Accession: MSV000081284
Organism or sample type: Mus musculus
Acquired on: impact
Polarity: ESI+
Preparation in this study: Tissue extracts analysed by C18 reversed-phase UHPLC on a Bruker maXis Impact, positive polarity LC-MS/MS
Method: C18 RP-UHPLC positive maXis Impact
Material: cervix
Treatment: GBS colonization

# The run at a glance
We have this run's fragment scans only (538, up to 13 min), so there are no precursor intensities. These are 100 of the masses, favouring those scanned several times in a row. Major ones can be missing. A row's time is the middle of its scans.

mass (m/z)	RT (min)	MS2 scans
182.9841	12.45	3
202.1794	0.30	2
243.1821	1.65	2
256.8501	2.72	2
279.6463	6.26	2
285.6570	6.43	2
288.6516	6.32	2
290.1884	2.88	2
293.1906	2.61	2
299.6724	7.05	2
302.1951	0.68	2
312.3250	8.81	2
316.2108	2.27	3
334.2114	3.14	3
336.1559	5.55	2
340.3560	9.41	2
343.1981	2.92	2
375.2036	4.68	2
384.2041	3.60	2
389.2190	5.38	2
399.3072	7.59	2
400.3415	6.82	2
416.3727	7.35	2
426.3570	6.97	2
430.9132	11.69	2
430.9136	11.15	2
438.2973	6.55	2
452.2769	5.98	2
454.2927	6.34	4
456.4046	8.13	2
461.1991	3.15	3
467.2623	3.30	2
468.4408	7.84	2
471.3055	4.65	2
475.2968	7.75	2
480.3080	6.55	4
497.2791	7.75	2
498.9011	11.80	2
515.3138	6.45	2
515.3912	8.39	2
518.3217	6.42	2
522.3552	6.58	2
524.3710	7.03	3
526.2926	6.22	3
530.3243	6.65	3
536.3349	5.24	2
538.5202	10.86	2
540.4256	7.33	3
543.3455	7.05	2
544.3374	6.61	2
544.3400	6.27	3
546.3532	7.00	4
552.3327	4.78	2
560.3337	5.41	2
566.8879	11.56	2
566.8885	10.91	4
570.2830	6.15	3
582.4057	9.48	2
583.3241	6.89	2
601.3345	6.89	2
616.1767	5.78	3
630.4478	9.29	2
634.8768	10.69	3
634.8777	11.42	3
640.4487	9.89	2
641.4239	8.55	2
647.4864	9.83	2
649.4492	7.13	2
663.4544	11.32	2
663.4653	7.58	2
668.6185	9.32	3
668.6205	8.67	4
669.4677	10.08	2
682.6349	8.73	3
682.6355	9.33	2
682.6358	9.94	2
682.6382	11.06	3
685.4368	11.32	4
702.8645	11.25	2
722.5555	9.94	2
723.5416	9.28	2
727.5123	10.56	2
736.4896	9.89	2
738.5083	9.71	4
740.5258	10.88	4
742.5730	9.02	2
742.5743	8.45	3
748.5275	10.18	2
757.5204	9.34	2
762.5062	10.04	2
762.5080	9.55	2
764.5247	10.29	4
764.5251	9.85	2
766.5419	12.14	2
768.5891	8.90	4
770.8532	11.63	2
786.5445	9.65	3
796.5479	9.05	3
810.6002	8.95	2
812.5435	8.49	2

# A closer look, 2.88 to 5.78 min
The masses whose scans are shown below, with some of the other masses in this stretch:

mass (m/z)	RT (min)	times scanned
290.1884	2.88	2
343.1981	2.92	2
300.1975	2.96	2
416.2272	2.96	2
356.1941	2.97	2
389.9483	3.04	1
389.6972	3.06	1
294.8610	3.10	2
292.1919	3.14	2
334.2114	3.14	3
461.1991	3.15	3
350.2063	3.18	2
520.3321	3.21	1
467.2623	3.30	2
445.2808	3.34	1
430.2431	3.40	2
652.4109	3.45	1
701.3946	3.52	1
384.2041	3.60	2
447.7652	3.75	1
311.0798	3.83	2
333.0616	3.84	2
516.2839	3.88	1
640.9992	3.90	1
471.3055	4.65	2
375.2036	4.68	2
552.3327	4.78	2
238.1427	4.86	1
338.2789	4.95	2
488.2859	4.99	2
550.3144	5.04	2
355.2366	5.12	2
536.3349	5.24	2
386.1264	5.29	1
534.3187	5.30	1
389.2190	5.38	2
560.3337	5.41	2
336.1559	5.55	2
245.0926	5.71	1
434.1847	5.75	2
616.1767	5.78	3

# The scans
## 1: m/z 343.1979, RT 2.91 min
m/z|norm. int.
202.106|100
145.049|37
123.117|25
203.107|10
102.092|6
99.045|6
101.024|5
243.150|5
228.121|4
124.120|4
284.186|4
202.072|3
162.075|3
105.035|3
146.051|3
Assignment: Small ions: 123.117 C9H15+, 101.024 C4H5O3+, 99.045 C5H7O2+.

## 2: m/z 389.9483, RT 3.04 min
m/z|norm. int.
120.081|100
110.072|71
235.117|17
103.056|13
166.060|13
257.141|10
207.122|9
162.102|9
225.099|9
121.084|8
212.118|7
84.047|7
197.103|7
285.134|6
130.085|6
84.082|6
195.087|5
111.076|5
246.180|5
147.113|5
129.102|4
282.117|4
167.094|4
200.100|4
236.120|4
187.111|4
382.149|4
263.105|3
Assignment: Small ions: 162.102 C9H12N3+, 120.081 C8H10N+. Often a marker: 120.081 (phenylalanine immonium); isomers are possible.

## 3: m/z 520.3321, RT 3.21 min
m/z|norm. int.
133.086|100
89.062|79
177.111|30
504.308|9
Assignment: Composition C22H50NO12+; not identified further. A better scan would help confirm this.

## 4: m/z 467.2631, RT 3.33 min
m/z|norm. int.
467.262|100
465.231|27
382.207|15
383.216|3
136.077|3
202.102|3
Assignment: Best ion formula, uncertain: C24H36N4NaO4+. A better scan would help confirm this.

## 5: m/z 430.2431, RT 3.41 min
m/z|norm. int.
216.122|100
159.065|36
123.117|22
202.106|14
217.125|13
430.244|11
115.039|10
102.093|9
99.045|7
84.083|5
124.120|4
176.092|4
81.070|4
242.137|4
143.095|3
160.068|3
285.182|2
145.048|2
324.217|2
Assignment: [M+H]+ of C21H35NO8, probably COC(=O)CCC(=O)OCCN1C(C)(C)CC(OC(=O)CCC(=O)OC)CC1(C)C. Confidence 0.78. Class: Carboxylic acids and derivatives.
Peak assignments:
  99.045 C5H7O2+
  115.039 C5H7O3+ (*C(=O)CCC(=O)OC)
  123.117 C9H15+
  159.065 C7H11O4+ (*CCOC(=O)CCC(=O)OC)
  216.122 C10H18NO4+
  430.244 C21H36NO8+ (precursor)
Candidates for C21H35NO8 [M+H]+, with the chance of each:
  COC(=O)CCC(=O)OCCN1C(C)(C)CC(OC(=O)CCC(=O)OC)CC1(C)C (0.78)
  not listed (0.22)

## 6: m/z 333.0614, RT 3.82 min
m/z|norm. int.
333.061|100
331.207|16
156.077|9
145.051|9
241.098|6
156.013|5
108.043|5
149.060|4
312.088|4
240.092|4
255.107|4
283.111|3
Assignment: Composition C12H14N4NaO4S+; not identified further. A better scan would help confirm this.

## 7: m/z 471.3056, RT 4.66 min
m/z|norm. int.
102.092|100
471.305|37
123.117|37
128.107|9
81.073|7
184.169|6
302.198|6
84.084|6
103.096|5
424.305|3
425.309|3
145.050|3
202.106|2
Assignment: Best ion formula, uncertain: C24H43N2O7+. A better scan would help confirm this. Confidence 0.75.
Peak assignments:
  102.092 C5H12NO+
  123.117 C9H15+
  128.107 C7H14NO+
  184.169 C11H22NO+
  471.305 C24H43N2O7+ (precursor)

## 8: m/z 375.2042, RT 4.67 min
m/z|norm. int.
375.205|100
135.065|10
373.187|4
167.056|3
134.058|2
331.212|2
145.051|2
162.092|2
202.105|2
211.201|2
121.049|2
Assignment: Composition C22H28N2NaO2+; not identified further. Another ion of the same compound would help confirm this. Confidence 0.97.
Peak assignments:
  134.058 C6H9NNaO+
  145.051 C7H8NNaO+•
  162.092 C10H12NO+
  375.205 C22H28N2NaO2+ (precursor)

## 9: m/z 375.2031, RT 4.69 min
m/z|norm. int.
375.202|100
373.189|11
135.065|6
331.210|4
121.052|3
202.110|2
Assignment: Best ion formula, uncertain: C22H28N2NaO2+. Another ion of the same compound would help confirm this.

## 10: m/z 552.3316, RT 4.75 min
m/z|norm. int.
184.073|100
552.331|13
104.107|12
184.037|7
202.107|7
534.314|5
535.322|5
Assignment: Tentatively the lipid LPC 18:2;O2 (C26H50NO9P, [M+H]+). Confidence 0.74.
Peak assignments:
  104.107 C5H14NO+
  184.037 C4H11NO5P+
  202.107 C9H16NO4+
  552.331 C26H51NO9P+ (precursor)

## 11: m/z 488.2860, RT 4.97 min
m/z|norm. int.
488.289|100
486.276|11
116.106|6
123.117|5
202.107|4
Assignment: Best ion formula, uncertain: C28H39N3NaO3+. A better scan would help confirm this. Confidence 0.67.
Peak assignments:
  116.106 C6H14NO+
  123.117 C9H15+
  202.107 C10H15N2NaO+•
  488.289 C28H39N3NaO3+ (precursor)

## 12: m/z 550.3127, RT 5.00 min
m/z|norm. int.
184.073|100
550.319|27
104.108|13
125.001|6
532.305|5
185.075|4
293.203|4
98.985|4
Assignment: C26H49NO9P+; most likely C26H48NO9P as [M+H]+. No structure assigned. Confidence 0.87. Class: Glycerophospholipids.
Peak assignments:
  125.001 C2H6O4P+
  532.305 C26H47NO8P+ (H2O lost)
  550.319 C26H49NO9P+ (precursor)

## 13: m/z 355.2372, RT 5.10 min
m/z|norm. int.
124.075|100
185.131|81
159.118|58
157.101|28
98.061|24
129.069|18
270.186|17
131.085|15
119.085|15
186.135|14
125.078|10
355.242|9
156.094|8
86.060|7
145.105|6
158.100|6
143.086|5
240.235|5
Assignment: Best ion formula, uncertain: C22H31N2O2+. Confidence 0.77.
Peak assignments:
  86.060 C4H8NO+
  98.061 C5H8NO+
  119.085 C9H11+
  124.075 C7H10NO+
  129.069 C10H9+
  131.085 C10H11+
  143.086 C11H11+
  157.101 C12H13+
  159.118 C12H15+
  270.186 C18H24NO+ (C4H7NO lost)

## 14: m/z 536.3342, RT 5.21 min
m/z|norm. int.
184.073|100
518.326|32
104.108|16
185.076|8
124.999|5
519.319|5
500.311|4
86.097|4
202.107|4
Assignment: C26H51NO8P+; most likely C26H50NO8P as [M+H]+. No structure assigned. Confidence 0.79. Class: Glycerophospholipids.
Peak assignments:
  124.999 C2H6O4P+
  518.326 C26H49NO7P+ (H2O lost)

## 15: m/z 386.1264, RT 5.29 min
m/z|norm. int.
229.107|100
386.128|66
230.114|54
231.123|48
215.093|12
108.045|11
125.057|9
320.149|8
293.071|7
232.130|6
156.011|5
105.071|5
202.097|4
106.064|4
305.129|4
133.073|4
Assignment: C18H20N5O3S+; most likely C18H19N5O3S as [M+H]+. No structure assigned. Confidence 0.98. Class: Benzene and substituted derivatives.
Peak assignments:
  105.071 C8H9+
  108.045 C6H6NO+
  156.011 C6H6NO2S+
  202.097 C11H12N3O+
  215.093 C11H11N4O+
  229.107 C12H13N4O+
  231.123 C12H15N4O+
  293.071 C12H13N4O3S+ (C6H7N lost)
  386.128 C18H20N5O3S+ (precursor)
Candidates for C18H19N5O3S [M+H]+, with the chance of each:
  Nc1ccc(S(=O)(=O)Nc2nc3ccccc3nc2N2CCOCC2)cc1 (0.11)
  not listed (0.89)

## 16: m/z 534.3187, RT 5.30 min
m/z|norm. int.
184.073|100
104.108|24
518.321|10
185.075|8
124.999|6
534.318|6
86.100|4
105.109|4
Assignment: Tentatively the lipid PC 18:2 (C26H48NO8P, [M+H]+). Confidence 0.63.
Peak assignments:
  104.108 C5H14NO+
  124.999 C2H6O4P+
  534.318 C26H49NO8P+ (precursor)

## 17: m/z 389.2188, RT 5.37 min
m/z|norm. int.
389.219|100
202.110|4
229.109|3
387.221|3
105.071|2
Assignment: Best ion formula, uncertain: C23H30N2NaO2+. A better scan would help confirm this. Confidence 0.73.
Peak assignments:
  105.071 C8H9+
  202.110 C12H14N2O+•
  229.109 C14H15NO2+•
  389.219 C23H30N2NaO2+ (precursor)

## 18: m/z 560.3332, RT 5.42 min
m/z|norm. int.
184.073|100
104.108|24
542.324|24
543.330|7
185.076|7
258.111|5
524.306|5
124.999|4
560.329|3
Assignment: C28H51NO8P+; most likely C28H50NO8P as [M+H]+. No structure assigned. Confidence 0.99. Class: Glycerophospholipids.
Peak assignments:
  258.111 C8H21NO6P+
  542.324 C28H49NO7P+ (H2O lost)
  560.329 C28H51NO8P+ (precursor)

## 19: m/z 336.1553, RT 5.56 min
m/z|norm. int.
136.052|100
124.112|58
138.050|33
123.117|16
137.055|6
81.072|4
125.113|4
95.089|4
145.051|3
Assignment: Best ion formula, uncertain: C15H27ClNO5+. Confidence 0.50.
Peak assignments:
  123.117 C9H15+
  124.112 C8H14N+
  136.052 C5H11ClNO+
Candidates for C15H26ClNO5 [M+H]+, with the chance of each:
  CC1(C)CC(OC(=O)CCC(=O)O)CC(C)(C)N1OCCCl (in silico) (0.15)
  not listed (0.85)

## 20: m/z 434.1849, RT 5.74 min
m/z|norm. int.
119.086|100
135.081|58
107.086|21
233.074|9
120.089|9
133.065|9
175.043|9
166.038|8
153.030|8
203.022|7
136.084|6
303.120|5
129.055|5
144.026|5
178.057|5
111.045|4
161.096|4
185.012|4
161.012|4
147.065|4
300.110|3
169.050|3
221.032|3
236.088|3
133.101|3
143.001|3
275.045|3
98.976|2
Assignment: Small ions: 135.081 C9H11O+, 119.086 C9H11+, 107.086 C8H11+.

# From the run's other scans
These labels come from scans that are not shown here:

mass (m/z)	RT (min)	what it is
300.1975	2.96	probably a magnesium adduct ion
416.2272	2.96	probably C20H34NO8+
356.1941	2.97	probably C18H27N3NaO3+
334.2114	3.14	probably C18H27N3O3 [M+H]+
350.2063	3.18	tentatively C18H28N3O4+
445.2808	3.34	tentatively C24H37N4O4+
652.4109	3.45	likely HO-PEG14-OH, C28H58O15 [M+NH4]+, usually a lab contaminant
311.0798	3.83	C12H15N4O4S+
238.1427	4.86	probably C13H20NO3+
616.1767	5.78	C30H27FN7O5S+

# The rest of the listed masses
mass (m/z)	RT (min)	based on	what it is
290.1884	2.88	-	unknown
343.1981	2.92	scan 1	unknown
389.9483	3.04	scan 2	unknown
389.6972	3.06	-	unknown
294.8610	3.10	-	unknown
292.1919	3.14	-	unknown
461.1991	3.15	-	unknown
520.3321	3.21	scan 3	probably C22H50NO12+
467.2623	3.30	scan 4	tentatively C24H36N4NaO4+
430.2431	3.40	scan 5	likely COC(=O)CCC(=O)OCCN1C(C)(C)CC(OC(=O)CCC(=O)OC)CC1(C)C, C21H35NO8 [M+H]+, usually a lab contaminant
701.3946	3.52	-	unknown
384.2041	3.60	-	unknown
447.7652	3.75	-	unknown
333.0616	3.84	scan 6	probably C12H14N4NaO4S+
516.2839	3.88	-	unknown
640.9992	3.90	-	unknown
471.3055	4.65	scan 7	tentatively C24H43N2O7+
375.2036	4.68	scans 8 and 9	probably C22H28N2NaO2+
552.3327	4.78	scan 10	tentatively LPC 18:2;O2, C26H50NO9P [M+H]+
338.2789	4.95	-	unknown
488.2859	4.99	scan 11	tentatively C28H39N3NaO3+
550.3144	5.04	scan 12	probably C26H48NO9P [M+H]+
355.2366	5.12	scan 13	tentatively C22H31N2O2+
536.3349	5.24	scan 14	probably C26H50NO8P [M+H]+
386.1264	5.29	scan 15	probably C18H19N5O3S [M+H]+
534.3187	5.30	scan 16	tentatively PC 18:2, C26H48NO8P [M+H]+
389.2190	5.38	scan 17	tentatively C23H30N2NaO2+
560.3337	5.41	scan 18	probably C28H50NO8P [M+H]+
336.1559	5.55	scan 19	tentatively C15H27ClNO5+
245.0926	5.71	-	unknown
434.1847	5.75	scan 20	unknown